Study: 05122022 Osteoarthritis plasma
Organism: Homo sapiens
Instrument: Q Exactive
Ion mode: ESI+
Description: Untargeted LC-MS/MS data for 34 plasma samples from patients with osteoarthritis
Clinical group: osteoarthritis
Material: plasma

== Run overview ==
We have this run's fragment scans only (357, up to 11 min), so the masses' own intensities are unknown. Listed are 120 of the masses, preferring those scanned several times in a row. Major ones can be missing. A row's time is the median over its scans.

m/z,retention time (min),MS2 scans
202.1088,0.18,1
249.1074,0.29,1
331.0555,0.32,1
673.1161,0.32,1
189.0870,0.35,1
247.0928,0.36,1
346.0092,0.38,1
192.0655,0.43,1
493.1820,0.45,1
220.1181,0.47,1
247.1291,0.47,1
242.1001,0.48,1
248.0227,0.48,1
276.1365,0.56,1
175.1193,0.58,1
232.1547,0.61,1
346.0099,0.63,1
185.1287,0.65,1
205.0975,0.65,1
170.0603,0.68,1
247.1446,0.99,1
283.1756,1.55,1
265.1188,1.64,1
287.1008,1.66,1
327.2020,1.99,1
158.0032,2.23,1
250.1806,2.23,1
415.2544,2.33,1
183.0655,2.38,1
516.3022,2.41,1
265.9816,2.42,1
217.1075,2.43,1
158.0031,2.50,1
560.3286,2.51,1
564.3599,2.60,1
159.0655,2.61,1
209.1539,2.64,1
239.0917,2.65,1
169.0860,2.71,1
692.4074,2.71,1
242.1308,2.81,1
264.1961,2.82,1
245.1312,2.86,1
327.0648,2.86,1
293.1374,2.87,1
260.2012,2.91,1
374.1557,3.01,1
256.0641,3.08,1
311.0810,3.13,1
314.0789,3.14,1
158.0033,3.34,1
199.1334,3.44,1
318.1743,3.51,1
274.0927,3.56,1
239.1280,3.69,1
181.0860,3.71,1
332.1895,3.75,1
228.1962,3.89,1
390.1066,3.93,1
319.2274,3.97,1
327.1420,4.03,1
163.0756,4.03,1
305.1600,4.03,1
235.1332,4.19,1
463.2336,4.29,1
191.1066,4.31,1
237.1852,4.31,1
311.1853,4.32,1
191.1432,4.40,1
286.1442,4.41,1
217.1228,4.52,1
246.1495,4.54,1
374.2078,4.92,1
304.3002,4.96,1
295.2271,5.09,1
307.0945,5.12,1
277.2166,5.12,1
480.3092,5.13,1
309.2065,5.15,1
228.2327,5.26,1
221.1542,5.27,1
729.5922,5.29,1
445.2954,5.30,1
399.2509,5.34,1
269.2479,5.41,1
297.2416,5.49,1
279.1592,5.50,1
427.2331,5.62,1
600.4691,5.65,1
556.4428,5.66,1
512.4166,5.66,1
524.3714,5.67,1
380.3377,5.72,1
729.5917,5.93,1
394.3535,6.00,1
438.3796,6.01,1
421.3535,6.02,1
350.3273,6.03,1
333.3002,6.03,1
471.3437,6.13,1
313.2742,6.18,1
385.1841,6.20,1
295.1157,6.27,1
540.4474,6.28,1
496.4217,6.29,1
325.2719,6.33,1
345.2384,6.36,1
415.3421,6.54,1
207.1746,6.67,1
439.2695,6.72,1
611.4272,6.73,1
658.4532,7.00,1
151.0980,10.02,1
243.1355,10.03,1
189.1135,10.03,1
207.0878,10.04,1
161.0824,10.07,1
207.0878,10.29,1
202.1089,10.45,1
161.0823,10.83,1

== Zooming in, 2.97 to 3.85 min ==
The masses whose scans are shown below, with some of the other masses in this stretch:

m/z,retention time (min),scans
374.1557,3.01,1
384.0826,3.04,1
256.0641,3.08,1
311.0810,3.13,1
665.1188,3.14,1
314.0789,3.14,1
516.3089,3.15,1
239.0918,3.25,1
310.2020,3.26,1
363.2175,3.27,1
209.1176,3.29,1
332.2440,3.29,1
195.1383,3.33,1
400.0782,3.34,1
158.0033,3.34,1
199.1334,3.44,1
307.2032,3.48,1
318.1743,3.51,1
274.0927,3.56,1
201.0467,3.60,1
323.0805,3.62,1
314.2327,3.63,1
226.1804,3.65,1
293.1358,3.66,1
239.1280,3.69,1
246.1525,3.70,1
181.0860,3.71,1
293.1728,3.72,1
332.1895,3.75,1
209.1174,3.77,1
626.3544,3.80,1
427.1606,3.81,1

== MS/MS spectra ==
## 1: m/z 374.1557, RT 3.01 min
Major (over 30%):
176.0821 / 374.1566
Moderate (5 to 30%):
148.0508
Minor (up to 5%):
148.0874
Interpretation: Ranked ion formulas (unconfirmed): C15H24N3O8+, score 0.10.

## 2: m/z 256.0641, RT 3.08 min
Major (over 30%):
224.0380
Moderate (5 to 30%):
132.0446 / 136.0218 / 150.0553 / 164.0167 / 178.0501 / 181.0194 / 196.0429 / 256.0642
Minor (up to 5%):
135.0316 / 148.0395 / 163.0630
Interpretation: Ion C11H14NO4S+, likely [M+H]+ of C11H13NO4S; structure open. Confidence 0.95.
Fragment ions: 256.0642: precursor | 224.0380: C10H10NO3S+ loss of CH4O | 196.0429: C9H10NO2S+ loss of C2H4O2 | 181.0194: C8H7NO2S+• | 178.0501: C9H8NO3+ loss of C2H6OS | 164.0167: C8H6NOS+ loss of C3H8O3 | 150.0553: C8H8NO2+ | 136.0218: C7H6NS+ | 132.0446: C8H6NO+

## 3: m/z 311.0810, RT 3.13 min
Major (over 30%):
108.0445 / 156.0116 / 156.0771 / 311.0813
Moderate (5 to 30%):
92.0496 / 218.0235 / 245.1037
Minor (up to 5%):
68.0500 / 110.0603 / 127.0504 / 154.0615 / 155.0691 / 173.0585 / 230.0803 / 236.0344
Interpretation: Putatively Sulfadimethoxine (C12H14N4O4S, [M+H]+): COc1cc(NS(=O)(=O)c2ccc(N)cc2)nc(OC)n1 The isomer Sulfadoxine (COc1ncnc(NS(=O)(=O)c2ccc(N)cc2)c1OC) fits about as well. (Benzenoids > Benzene and substituted derivatives).
Fragment ions: 311.0813: precursor | 245.1037: C12H13N4O2+ loss of H2O2S | 218.0235: C6H8N3O4S+ loss of C6H7N | 156.0771: C6H10N3O2+ | 156.0116: C6H6NO2S+ | 154.0615: C6H8N3O2+ | 127.0504: C5H7N2O2+ | 110.0603: C6H8NO+ | 108.0445: C6H6NO+ | 92.0496: C6H6N+

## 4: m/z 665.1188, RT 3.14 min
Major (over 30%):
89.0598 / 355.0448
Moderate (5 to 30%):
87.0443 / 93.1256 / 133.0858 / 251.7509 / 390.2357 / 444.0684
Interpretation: Ranked ion formulas (unconfirmed): C29H29O16S+, score 0.16. Fragments with one fitting formula: 133.0858 C6H13O3+, 89.0598 C4H9O2+, 87.0443 C4H7O2+. Possible markers: 133.0858 (polyethylene glycol unit), 89.0598 (polyethylene glycol unit).

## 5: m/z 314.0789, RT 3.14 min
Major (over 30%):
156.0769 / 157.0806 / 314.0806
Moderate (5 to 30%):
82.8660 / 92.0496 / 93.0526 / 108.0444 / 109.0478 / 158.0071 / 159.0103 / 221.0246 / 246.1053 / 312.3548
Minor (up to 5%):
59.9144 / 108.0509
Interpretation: Fragments with one fitting formula: 156.0769 C6H10N3O2+, 108.0444 C6H6NO+, 92.0496 C6H6N+.

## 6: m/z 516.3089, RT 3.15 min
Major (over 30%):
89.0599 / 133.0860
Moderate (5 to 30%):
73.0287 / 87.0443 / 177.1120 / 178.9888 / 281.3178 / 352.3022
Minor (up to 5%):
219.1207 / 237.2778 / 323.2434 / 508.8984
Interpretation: Ranked ion formulas (unconfirmed): C26H47NO7P+, score 0.68. If right, neutral C26H46NO7P, [M+H]+. If C26H47NO7P+: fragment formulas: 87.0443 C4H7O2+, 73.0287 C3H5O2+.

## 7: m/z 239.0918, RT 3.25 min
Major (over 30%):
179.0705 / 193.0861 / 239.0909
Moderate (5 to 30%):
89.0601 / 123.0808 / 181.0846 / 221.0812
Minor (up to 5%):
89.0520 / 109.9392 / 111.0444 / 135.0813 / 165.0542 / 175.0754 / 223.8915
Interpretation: Ion C12H15O5+, likely [M+H]+ of C12H14O5; structure open. Confidence 0.95.
Structure candidates for C12H14O5 [M+H]+, most likely first: 3-carboxy-4-methyl-5-propylene-2-furanpropanoic acid, CC=Cc1oc(CCC(=O)O)c(C(=O)O)c1C 22% | 3,4-dimethyl-5-carboxyethyl-2-furanacrylic acid, Cc1c(C=CC(=O)O)oc(CCC(=O)O)c1C 14% | CC1=CC(=O)C(CC(=O)O)(CC(=O)O)C(C)=C1 4% | CC1=CC=C(C)C(CC(=O)O)(CC(=O)O)C1=O 3% | something else 57%
Fragment ions: 239.0909: precursor | 221.0812: C12H13O4+ loss of H2O | 193.0861: C11H13O3+ loss of CH2O2 | 179.0705: C10H11O3+ loss of C2H4O2 | 175.0754: C11H11O2+ loss of CH2O2 + H2O | 165.0542: C9H9O3+ loss of C3H6O2 | 135.0813: C9H11O+ | 123.0808: C8H11O+ | 89.0601: C4H9O2+

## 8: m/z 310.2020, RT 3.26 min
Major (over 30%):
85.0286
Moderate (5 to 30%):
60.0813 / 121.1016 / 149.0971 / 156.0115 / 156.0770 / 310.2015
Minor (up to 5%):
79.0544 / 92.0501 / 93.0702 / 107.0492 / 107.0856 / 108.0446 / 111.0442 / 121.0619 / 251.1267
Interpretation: CAR 10:3, C17H27NO4, [M+H]+; acylcarnitine by its class-specific fragments.
Fragment ions: 310.2015: precursor | 149.0971: C10H13O+ | 121.1016: C9H13+ | 93.0702: C7H9+ | 85.0286: C4H5O2+ | 60.0813: C3H10N+

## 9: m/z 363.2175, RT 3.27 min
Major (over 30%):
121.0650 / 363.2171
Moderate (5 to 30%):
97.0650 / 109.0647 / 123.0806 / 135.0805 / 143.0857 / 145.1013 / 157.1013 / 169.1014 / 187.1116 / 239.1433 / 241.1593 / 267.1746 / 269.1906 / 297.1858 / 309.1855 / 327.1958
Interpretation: [M+H]+, C21H30O5, CC12CCC(=O)C=C1CCC1C2C(O)CC2(C)C1CCC2(O)C(=O)CO, Hydrocortisone [level 2].
Fragment ions: 363.2171: precursor | 327.1958: C21H27O3+ loss of 2 H2O | 309.1855: C21H25O2+ loss of 3 H2O | 297.1858: C20H25O2+ | 269.1906: C19H25O+ loss of C2H6O4 | 267.1746: C19H23O+ | 241.1593: C17H21O+ | 187.1116: C13H15O+ | 169.1014: C13H13+ | 157.1013: C12H13+ | 145.1013: C11H13+ | 143.0857: C11H11+ | 135.0805: C9H11O+ | 123.0806: C8H11O+ | 121.0650: C8H9O+ | 109.0647: C7H9O+ | 97.0650: C6H9O+

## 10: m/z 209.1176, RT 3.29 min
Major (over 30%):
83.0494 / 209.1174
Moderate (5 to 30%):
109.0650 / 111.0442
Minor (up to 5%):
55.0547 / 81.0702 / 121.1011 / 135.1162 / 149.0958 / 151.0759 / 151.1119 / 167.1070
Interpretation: The ion is C12H17O3+. Confidence 0.99.
Fragment ions: 209.1174: precursor | 167.1070: C10H15O2+ loss of C2H2O | 151.0759: C9H11O2+ loss of C3H6O | 111.0442: C6H7O2+ loss of C6H10O | 109.0650: C7H9O+ | 83.0494: C5H7O+

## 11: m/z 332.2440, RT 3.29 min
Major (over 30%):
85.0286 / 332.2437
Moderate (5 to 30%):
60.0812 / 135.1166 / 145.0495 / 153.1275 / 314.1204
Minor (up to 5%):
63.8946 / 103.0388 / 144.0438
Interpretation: Lipid: CAR 10:0;O (C17H33NO5, [M+H]+).
Fragment ions: 332.2437: precursor | 153.1275: C10H17O+ | 145.0495: C6H9O4+ | 135.1166: C10H15+ | 85.0286: C4H5O2+ | 60.0812: C3H10N+

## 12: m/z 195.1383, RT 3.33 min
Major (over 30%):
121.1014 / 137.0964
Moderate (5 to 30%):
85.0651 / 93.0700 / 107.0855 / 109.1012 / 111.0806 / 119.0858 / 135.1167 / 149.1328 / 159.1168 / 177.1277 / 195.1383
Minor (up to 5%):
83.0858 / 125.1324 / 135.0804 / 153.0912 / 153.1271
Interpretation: The ion is C12H19O2+. Confidence 1.00.
Structure candidates for C12H18O2 [M+H]+, most likely first: 3,4,4-trimethyl-5-(2-oxopropyl)cyclohex-2-en-1-one, CC(=O)CC1CC(=O)C=C(C)C1(C)C 11% | 7,7-dimethyl-1-(2-oxopropyl)bicyclo[2.2.1]heptan-2-one, CC(=O)CC12CCC(CC1=O)C2(C)C 7% | something else 82%
Fragment ions: 195.1383: precursor | 177.1277: C12H17O+ loss of H2O | 159.1168: C12H15+ loss of 2 H2O | 153.1271: C10H17O+ loss of C2H2O | 153.0912: C9H13O2+ loss of C3H6 | 149.1328: C11H17+ loss of CH2O2 | 137.0964: C9H13O+ loss of C3H6O | 135.1167: C10H15+ loss of C2H4O2 | 121.1014: C9H13+ loss of C3H6O2 | 119.0858: C9H11+ loss of C3H8O2 | 111.0806: C7H11O+ loss of C5H8O | 109.1012: C8H13+ loss of C4H6O2 | 107.0855: C8H11+ loss of C4H8O2 | 93.0700: C7H9+ | 85.0651: C5H9O+ | 83.0858: C6H11+

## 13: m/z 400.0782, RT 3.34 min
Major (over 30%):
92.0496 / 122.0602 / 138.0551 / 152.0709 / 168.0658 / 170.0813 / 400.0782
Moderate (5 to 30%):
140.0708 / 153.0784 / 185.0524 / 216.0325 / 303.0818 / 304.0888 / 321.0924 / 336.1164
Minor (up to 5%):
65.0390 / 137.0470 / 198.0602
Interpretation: [M+H]+ of C16H15F2N3O5S, probably COc1ccnc(CS(=O)(=O)c2nc3ccc(OC(F)F)cc3[nH]2)c1OC. Confidence 0.81. Class: Benzimidazoles.
Structure candidates for C16H15F2N3O5S [M+H]+, most likely first: COc1ccnc(CS(=O)(=O)c2nc3ccc(OC(F)F)cc3[nH]2)c1OC 81% | something else 19%
Fragment ions: 400.0782: precursor | 336.1164: C16H16F2N3O3+ loss of O2S | 304.0888: C15H12F2N3O2+ loss of CH4O3S | 216.0325: C8H10NO4S+ (*S(=O)(=O)Cc1nccc(OC)c1OC) | 185.0524: C8H7F2N2O+ (*c1nc2ccc(OC(F)F)cc2[nH]1) | 152.0709: C8H10NO2+ (*Cc1nccc(OC)c1OC) | 140.0708: C7H10NO2+ (*c1nccc(OC)c1OC) | 138.0551: C7H8NO2+ (*c1nccc(OC)c1OC) | 122.0602: C7H8NO+ | 92.0496: C6H6N+

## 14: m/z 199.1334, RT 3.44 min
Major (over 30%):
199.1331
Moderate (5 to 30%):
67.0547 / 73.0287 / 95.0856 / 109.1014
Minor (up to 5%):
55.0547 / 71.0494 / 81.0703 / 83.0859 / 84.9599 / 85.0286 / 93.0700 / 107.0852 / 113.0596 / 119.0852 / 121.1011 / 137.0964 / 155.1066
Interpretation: The ion is C11H19O3+. Confidence 0.99.
Fragment ions: 199.1331: precursor | 155.1066: C9H15O2+ loss of C2H4O | 137.0964: C9H13O+ loss of C2H6O2 | 121.1011: C9H13+ loss of C2H6O3 | 119.0852: C9H11+ | 113.0596: C6H9O2+ loss of C5H10O | 109.1014: C8H13+ loss of C3H6O3 | 107.0852: C8H11+ loss of C3H8O3 | 95.0856: C7H11+ | 93.0700: C7H9+ | 85.0286: C4H5O2+ | 83.0859: C6H11+ | 81.0703: C6H9+ | 73.0287: C3H5O2+ | 71.0494: C4H7O+ | 67.0547: C5H7+ | 55.0547: C4H7+

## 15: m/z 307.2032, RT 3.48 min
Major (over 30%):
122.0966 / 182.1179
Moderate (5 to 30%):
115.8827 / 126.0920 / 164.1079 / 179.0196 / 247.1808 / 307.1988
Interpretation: Ion formula probably C17H27N2O3+. Confidence 0.51.
Fragment ions: 307.1988: precursor | 247.1808: C15H23N2O+ loss of C2H4O2 | 182.1179: C10H16NO2+ | 164.1079: C10H14NO+ | 126.0920: C7H12NO+ | 122.0966: C8H12N+

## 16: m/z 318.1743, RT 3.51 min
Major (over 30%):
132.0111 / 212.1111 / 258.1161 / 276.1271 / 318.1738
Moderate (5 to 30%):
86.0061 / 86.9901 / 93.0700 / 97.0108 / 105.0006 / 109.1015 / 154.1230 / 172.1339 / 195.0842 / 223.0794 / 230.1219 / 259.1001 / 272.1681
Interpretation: Ion C15H28NO4S+, likely [M+H]+ of C15H27NO4S; structure open. Confidence 0.79.
Structure candidates for C15H27NO4S [M+H]+, most likely first: CC(C)OC(=O)CCCCCCCC1NC(C(=O)O)CS1 (in silico) 11% | something else 89%
Fragment ions: 318.1738: precursor | 276.1271: C12H22NO4S+ loss of C3H6 | 272.1681: C14H26NO2S+ loss of CH2O2 | 259.1001: C12H19O4S+ loss of C3H9N | 258.1161: C12H20NO3S+ loss of C3H8O | 230.1219: C11H20NO2S+ loss of C4H8O2 | 223.0794: C12H15O2S+ | 212.1111: C11H18NOS+ | 172.1339: C9H18NO2+ | 154.1230: C9H16NO+ | 132.0111: C4H6NO2S+ | 109.1015: C8H13+ | 105.0006: C3H5O2S+ | 97.0108: C5H5S+ | 93.0700: C7H9+ | 86.9901: C3H3OS+ | 86.0061: C3H4NS+

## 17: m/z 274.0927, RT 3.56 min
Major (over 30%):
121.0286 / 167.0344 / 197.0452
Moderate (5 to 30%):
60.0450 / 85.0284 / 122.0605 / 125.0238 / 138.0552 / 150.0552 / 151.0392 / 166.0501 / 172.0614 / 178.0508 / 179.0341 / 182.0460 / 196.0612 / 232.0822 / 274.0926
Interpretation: The ion is C11H16NO7+. Confidence 1.00. Class: Organooxygen compounds.
Fragment ions: 274.0926: precursor | 232.0822: C9H14NO6+ loss of C2H2O | 197.0452: C9H9O5+ loss of C2H7NO2 | 196.0612: C9H10NO4+ loss of C2H6O3 | 182.0460: C8H8NO4+ loss of C3H8O3 | 179.0341: C9H7O4+ | 178.0508: C9H8NO3+ | 172.0614: C7H10NO4+ | 167.0344: C8H7O4+ | 166.0501: C8H8NO3+ | 151.0392: C8H7O3+ | 150.0552: C8H8NO2+ | 138.0552: C7H8NO2+ | 125.0238: C6H5O3+ | 122.0605: C7H8NO+ | 121.0286: C7H5O2+ | 85.0284: C4H5O2+ | 60.0450: C2H6NO+

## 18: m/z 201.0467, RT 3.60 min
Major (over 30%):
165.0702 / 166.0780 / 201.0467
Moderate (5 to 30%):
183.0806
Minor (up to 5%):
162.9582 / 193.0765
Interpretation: Tentatively 4-Chlorobenzhydrol, OC(c1ccccc1)c1ccc(Cl)cc1 (C13H11ClO, [M+H-H2O]+). Confidence 0.56.
Structure candidates for C13H11ClO [M+H-H2O]+, most likely first: 4-Chlorobenzhydrol, OC(c1ccccc1)c1ccc(Cl)cc1 56% | something else 44%
Fragment ions: 201.0467: precursor | 166.0780: C13H10+• | 165.0702: C13H9+ loss of HCl

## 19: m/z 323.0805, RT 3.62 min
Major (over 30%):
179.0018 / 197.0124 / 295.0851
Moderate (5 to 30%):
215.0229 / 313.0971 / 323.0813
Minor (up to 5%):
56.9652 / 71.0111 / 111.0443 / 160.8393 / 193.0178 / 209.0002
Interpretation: Likely metal adduct ion. Confidence 0.71.

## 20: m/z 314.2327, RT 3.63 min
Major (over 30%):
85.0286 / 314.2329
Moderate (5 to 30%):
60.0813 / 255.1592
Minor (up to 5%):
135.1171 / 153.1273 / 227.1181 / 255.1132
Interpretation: [M]+ of CAR 10:1, C17H32NO4; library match, given at the level the spectrum supports. Double-bond position and branching are not determined. Class: acylcarnitine.
Fragment ions: 314.2329: precursor | 255.1592: C14H23O4+ loss of C3H9N | 153.1273: C10H17O+ | 135.1171: C10H15+ | 85.0286: C4H5O2+ | 60.0813: C3H10N+

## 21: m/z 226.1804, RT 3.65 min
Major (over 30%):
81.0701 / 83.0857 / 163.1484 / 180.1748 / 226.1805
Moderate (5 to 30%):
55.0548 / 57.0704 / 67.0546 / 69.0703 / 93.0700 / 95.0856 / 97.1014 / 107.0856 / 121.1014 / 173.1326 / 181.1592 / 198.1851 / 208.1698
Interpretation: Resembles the [M+H-H2O]+ spectrum of FA 13:1;O2 (m/z 227.1642); the precursor differs by +HN -O. Ion formula C13H24NO2+. Likely change: O replaced by NH (such as acid to amide). The link is tentative.
Fragment ions: 226.1805: precursor | 181.1592: C12H21O+ loss of CH3NO | 180.1748: C12H22N+ loss of CH2O2 | 163.1484: C12H19+ loss of CH5NO2 | 121.1014: C9H13+ | 107.0856: C8H11+ | 97.1014: C7H13+ | 95.0856: C7H11+ | 93.0700: C7H9+ | 83.0857: C6H11+ | 81.0701: C6H9+ | 69.0703: C5H9+ | 67.0546: C5H7+ | 57.0704: C4H9+ | 55.0548: C4H7+

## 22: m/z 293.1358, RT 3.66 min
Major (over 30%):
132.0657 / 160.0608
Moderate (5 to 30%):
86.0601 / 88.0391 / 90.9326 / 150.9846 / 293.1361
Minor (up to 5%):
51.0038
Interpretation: Fragments with one fitting formula: 160.0608 C6H10NO4+, 132.0657 C5H10NO3+, 88.0391 C3H6NO2+, 86.0601 C4H8NO+.

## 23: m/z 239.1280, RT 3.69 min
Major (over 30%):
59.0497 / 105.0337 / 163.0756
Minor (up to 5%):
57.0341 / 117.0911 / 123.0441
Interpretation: Ion C13H19O4+, likely [M+H]+ of C13H18O4; structure open. Confidence 0.98.
Structure candidates for C13H18O4 [M+H]+, most likely first: 2-[2-(2-methoxyethoxy)ethoxy]-1-phenylethanone, COCCOCCOCC(=O)c1ccccc1 14% | 1-(2-hydroxypropoxy)propan-2-yl benzoate, CC(O)COCC(C)OC(=O)c1ccccc1 9% | something else 77%
Fragment ions: 163.0756: C10H11O2+ loss of C3H8O2 | 105.0337: C7H5O+ | 59.0497: C3H7O+ | 57.0341: C3H5O+

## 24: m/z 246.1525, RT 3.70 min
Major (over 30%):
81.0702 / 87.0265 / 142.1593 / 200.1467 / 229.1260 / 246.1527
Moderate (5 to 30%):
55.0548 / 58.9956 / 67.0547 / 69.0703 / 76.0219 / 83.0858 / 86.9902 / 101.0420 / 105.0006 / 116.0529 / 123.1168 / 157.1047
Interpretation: [M+H]+ of C12H23NO2S, probably 2-octyl-1,3-thiazolidine-4-carboxylic acid, CCCCCCCCC1NC(C(=O)O)CS1. Confidence 0.70. Class: Carboxylic acids and derivatives.
Structure candidates for C12H23NO2S [M+H]+, most likely first: 2-octyl-1,3-thiazolidine-4-carboxylic acid, CCCCCCCCC1NC(C(=O)O)CS1 70% | something else 30%
Fragment ions: 246.1527: precursor | 229.1260: C12H21O2S+ loss of NH3 | 200.1467: C11H22NS+ loss of CH2O2 | 157.1047: C9H17S+ loss of C3H7NO2 | 142.1593: C9H20N+ | 123.1168: C9H15+ | 116.0529: C5H10NS+ | 105.0006: C3H5O2S+ | 101.0420: C5H9S+ | 87.0265: C4H7S+ | 86.9902: C3H3OS+ | 83.0858: C6H11+ | 81.0702: C6H9+ | 76.0219: C2H6NS+ | 69.0703: C5H9+ | 67.0547: C5H7+ | 58.9956: C2H3S+ | 55.0548: C4H7+

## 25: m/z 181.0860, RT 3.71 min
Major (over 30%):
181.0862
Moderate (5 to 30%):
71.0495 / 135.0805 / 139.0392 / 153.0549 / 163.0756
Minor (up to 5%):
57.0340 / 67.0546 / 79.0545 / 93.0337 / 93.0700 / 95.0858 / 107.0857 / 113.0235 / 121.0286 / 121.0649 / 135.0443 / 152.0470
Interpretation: Ion C10H13O3+, likely [M+H]+ of C10H12O3; structure open. Confidence 0.81.
Structure candidates for C10H12O3 [M+H]+, most likely first: 1-(2,4-Dihydroxyphenyl)-1-butanone, CCCC(=O)c1ccc(O)cc1O 7% | 4-hydroxy-6-[(E)-pent-1-enyl]pyran-2-one, CCCC=Cc1cc(O)cc(=O)o1 5% | something else 88%
Fragment ions: 181.0862: precursor | 163.0756: C10H11O2+ loss of H2O | 153.0549: C8H9O3+ loss of C2H4 | 139.0392: C7H7O3+ loss of C3H6 | 135.0805: C9H11O+ loss of CH2O2 | 135.0443: C8H7O2+ loss of C2H6O | 121.0649: C8H9O+ loss of C2H4O2 | 121.0286: C7H5O2+ loss of C3H8O | 113.0235: C5H5O3+ loss of C5H8 | 107.0857: C8H11+ loss of C2H2O3 | 95.0858: C7H11+ loss of C3H2O3 | 93.0700: C7H9+ loss of C3H4O3 | 93.0337: C6H5O+ loss of C4H8O2 | 79.0545: C6H7+ | 71.0495: C4H7O+ | 67.0546: C5H7+ | 57.0340: C3H5O+

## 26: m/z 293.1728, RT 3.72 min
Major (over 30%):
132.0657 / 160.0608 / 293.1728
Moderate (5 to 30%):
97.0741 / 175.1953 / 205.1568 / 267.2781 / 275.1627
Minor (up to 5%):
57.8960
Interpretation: Losses from the precursor: H2O to 275.1627. Fragments with one fitting formula: 160.0608 C6H10NO4+, 132.0657 C5H10NO3+.

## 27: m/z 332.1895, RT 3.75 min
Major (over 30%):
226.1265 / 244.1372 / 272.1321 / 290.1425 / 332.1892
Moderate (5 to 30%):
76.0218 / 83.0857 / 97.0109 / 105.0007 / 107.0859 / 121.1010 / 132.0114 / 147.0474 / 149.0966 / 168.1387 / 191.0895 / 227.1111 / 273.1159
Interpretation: Ion C16H30NO4S+, likely [M+H]+ of C16H29NO4S; structure open. Confidence 0.75.
Structure candidates for C16H29NO4S [M+H]+, most likely first: CC(C)OC(=O)C1CSC(CCCCCCCCC(=O)O)N1 (in silico) 11% | something else 89%
Fragment ions: 332.1892: precursor | 290.1425: C13H24NO4S+ loss of C3H6 | 273.1159: C13H21O4S+ loss of C3H9N | 272.1321: C13H22NO3S+ loss of C3H8O | 244.1372: C12H22NO2S+ loss of C4H8O2 | 227.1111: C12H19O2S+ | 226.1265: C12H20NOS+ | 168.1387: C10H18NO+ | 149.0966: C10H13O+ | 147.0474: C6H11O2S+ | 132.0114: C4H6NO2S+ | 121.1010: C9H13+ | 107.0859: C8H11+ | 105.0007: C3H5O2S+ | 97.0109: C5H5S+ | 83.0857: C6H11+ | 76.0218: C2H6NS+

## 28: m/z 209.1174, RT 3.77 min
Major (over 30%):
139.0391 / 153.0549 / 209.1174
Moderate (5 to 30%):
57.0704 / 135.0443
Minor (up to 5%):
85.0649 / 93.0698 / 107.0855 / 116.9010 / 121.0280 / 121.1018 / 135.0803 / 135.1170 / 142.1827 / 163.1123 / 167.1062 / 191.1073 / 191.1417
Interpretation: The ion is C12H17O3+. Confidence 1.00.
Fragment ions: 209.1174: precursor | 191.1073: C12H15O2+ loss of H2O | 153.0549: C8H9O3+ loss of C4H8 | 139.0391: C7H7O3+ loss of C5H10 | 135.1170: C10H15+ loss of C2H2O3 | 135.0803: C9H11O+ loss of C3H6O2 | 135.0443: C8H7O2+ loss of C4H10O | 121.0280: C7H5O2+ loss of C5H12O | 107.0855: C8H11+ | 85.0649: C5H9O+ | 57.0704: C4H9+

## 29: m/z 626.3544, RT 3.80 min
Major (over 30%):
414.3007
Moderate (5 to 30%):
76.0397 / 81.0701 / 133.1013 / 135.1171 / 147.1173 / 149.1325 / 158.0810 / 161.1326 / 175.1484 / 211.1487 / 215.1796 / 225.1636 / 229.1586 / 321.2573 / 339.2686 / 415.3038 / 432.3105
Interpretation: Ion C32H52NO11+, likely [M+H]+ of C32H51NO11; structure open. Confidence 0.96.
Structure candidates for C32H51NO11 [M+H]+, most likely first: Glycochenodeoxycholic acid 3-glucuronide, CC(CCC(=O)NCC(=O)O)C1CCC2C3C(O)CC4CC(OC5OC(C(=O)O)C(O)C(O)C5O)CCC4(C)C3CCC12C 17% | CC(CCC(=O)NCC(=O)O)C1CCC2C3CCC4CC(OC5OC(C(=O)O)C(O)C(O)C5O)CCC4(C)C3CC(O)C12C (in silico) 12% | something else 71%
Fragment ions: 432.3105: C26H42NO4+ | 414.3007: C26H40NO3+ | 339.2686: C24H35O+ | 321.2573: C24H33+ | 229.1586: C16H21O+ | 225.1636: C17H21+ | 215.1796: C16H23+ | 211.1487: C16H19+ | 175.1484: C13H19+ | 161.1326: C12H17+ | 158.0810: C7H12NO3+ | 149.1325: C11H17+ | 147.1173: C11H15+ | 135.1171: C10H15+ | 133.1013: C10H13+ | 81.0701: C6H9+ | 76.0397: C2H6NO2+

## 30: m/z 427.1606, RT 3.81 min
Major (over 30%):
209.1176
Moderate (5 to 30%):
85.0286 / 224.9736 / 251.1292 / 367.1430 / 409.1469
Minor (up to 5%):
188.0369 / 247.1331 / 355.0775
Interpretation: The ion is C20H27O10+. Confidence 0.98.
Fragment ions: 247.1331: C15H19O3+ | 209.1176: C12H17O3+ | 85.0286: C4H5O2+

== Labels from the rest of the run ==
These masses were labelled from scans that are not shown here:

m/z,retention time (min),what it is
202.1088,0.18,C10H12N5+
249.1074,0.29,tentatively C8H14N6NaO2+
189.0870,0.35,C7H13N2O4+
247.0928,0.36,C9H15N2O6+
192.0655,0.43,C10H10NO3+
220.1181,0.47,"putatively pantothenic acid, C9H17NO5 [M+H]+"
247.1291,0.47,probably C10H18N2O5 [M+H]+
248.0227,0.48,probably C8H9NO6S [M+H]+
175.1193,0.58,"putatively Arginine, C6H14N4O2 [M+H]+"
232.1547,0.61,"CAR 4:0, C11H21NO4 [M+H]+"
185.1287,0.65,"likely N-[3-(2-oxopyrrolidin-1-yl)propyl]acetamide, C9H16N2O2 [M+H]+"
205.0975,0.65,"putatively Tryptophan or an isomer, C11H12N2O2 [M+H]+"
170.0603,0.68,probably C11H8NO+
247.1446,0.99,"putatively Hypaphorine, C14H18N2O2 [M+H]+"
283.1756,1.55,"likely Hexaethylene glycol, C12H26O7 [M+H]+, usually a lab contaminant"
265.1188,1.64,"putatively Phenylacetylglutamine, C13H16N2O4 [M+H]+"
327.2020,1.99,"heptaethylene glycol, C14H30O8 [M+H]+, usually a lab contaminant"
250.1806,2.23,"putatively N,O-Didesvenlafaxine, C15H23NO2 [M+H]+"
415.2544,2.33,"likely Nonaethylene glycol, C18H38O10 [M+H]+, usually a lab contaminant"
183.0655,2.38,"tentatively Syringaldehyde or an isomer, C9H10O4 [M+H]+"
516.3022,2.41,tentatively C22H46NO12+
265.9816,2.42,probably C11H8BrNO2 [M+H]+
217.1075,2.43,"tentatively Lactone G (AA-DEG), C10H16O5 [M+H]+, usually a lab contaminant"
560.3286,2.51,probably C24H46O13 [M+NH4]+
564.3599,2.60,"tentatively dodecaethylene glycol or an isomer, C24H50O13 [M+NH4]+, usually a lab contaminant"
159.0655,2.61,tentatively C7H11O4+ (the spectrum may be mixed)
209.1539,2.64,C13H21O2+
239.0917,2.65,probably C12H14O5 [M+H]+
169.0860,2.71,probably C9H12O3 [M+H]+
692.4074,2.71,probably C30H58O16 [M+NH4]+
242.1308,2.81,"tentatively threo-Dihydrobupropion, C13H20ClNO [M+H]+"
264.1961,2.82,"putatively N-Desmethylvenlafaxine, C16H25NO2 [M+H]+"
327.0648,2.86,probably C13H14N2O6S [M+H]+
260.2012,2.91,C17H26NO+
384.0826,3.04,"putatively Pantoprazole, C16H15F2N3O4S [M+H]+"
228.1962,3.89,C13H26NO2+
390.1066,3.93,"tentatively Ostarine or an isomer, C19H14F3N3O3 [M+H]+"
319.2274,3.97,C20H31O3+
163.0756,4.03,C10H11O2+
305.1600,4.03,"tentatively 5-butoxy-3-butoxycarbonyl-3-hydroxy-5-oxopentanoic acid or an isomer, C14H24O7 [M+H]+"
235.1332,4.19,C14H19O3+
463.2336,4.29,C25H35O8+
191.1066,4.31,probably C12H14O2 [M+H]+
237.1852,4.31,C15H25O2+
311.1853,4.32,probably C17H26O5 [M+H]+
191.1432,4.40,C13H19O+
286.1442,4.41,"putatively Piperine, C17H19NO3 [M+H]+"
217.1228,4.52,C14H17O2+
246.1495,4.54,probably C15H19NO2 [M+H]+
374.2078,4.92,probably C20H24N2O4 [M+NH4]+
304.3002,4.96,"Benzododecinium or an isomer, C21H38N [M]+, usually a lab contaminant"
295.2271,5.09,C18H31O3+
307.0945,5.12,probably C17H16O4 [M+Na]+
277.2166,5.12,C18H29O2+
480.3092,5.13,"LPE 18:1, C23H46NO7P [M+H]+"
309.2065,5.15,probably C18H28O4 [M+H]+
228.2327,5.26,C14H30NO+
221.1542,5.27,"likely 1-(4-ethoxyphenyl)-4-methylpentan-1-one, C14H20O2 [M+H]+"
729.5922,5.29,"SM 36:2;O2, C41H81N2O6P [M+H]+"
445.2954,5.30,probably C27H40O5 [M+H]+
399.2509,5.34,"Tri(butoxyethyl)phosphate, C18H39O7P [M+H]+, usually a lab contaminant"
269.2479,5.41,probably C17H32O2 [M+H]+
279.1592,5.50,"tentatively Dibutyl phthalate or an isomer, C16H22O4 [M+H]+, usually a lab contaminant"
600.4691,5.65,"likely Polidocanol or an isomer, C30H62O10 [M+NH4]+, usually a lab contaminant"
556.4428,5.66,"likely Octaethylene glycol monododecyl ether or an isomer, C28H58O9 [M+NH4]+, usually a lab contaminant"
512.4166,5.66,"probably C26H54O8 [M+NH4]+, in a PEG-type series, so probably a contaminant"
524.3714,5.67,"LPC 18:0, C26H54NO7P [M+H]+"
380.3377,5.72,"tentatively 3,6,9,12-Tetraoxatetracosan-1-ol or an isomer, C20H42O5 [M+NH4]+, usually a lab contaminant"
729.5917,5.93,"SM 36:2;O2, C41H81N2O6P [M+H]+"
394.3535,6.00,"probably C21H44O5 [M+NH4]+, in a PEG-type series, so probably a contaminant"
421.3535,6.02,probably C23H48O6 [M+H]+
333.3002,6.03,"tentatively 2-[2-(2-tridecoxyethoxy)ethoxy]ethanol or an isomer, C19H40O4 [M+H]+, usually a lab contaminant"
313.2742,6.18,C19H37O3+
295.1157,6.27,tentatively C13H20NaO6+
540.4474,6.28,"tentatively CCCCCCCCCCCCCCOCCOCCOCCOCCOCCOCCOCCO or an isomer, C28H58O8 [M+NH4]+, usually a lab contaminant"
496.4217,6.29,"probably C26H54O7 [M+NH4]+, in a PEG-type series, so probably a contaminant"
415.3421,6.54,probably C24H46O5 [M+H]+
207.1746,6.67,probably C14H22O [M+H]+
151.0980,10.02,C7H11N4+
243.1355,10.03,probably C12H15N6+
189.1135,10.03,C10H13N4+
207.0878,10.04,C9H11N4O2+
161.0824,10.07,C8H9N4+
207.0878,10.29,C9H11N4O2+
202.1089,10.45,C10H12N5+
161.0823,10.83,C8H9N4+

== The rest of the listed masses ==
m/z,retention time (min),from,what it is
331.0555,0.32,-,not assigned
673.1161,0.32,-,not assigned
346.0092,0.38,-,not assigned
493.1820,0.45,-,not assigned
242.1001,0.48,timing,probably [M+Na]+ of the molecule that gives 220.1181 (putatively pantothenic acid)
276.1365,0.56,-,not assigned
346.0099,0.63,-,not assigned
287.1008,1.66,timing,probably [M+Na]+ of the molecule that gives 265.1188 (putatively Phenylacetylglutamine)
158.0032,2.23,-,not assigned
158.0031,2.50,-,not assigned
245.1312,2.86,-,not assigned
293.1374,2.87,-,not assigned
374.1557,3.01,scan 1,not assigned
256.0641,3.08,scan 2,probably C11H13NO4S [M+H]+
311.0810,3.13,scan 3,"putatively Sulfadimethoxine or an isomer, C12H14N4O4S [M+H]+, often an added standard"
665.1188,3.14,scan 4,not assigned
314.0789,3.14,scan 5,not assigned
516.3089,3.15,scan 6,not assigned
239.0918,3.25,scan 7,probably C12H14O5 [M+H]+
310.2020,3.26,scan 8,"CAR 10:3, C17H27NO4 [M+H]+"
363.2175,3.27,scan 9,"putatively Hydrocortisone, C21H30O5 [M+H]+"
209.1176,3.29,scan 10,C12H17O3+
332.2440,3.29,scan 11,"CAR 10:0;O, C17H33NO5 [M+H]+"
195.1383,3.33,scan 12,C12H19O2+
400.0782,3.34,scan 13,"likely COc1ccnc(CS(=O)(=O)c2nc3ccc(OC(F)F)cc3[nH]2)c1OC, C16H15F2N3O5S [M+H]+"
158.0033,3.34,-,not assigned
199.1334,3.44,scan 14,C11H19O3+
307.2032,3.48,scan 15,tentatively C17H27N2O3+
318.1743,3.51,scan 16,probably C15H27NO4S [M+H]+
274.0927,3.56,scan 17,C11H16NO7+
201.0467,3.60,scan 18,"tentatively 4-Chlorobenzhydrol, C13H11ClO [M+H-H2O]+"
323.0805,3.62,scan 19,probably a metal adduct ion
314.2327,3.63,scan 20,"putatively CAR 10:1, C17H32NO4 [M]+"
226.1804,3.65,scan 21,C13H24NO2+
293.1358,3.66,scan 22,not assigned
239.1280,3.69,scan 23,probably C13H18O4 [M+H]+
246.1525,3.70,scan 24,"likely 2-octyl-1,3-thiazolidine-4-carboxylic acid, C12H23NO2S [M+H]+"
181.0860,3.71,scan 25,probably C10H12O3 [M+H]+
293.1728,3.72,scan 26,not assigned
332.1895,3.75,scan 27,probably C16H29NO4S [M+H]+
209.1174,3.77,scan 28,C12H17O3+
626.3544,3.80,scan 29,probably C32H51NO11 [M+H]+
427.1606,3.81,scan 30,C20H27O10+
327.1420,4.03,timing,probably [M+Na]+ of the molecule that gives 305.1600 (C14H24O7)
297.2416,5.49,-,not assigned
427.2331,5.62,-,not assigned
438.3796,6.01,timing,probably [M+NH4]+ of the molecule that gives 421.3535 (C23H48O6)
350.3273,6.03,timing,"probably [M+NH4]+ of the molecule that gives 333.3002 (tentatively 2-[2-(2-tridecoxyethoxy)ethoxy]ethanol or an isomer), usually a lab contaminant"
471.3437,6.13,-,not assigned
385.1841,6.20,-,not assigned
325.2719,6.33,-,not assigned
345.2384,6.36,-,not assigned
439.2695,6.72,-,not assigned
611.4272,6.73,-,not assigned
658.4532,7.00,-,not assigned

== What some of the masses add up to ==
- At 0.47 min, 2 masses probably come from one molecule, putatively pantothenic acid (C9H17NO5): 220.1181 [M+H]+ and 242.1001 [M+Na]+.
- At 1.64 min, 2 masses probably come from one molecule, putatively Phenylacetylglutamine (C13H16N2O4): 265.1188 [M+H]+ and 287.1008 [M+Na]+.
- At 4.03 min, 2 masses probably come from one molecule, tentatively 5-butoxy-3-butoxycarbonyl-3-hydroxy-5-oxopentanoic acid or an isomer (C14H24O7): 305.1600 [M+H]+ and 327.1420 [M+Na]+.
- At 6.02 min, 2 masses probably come from one molecule, C23H48O6: 421.3535 [M+H]+ and 438.3796 [M+NH4]+.
- At 6.03 min, 2 masses probably come from one molecule, tentatively 2-[2-(2-tridecoxyethoxy)ethoxy]ethanol or an isomer (C19H40O4), usually a lab contaminant: 333.3002 [M+H]+ and 350.3273 [M+NH4]+.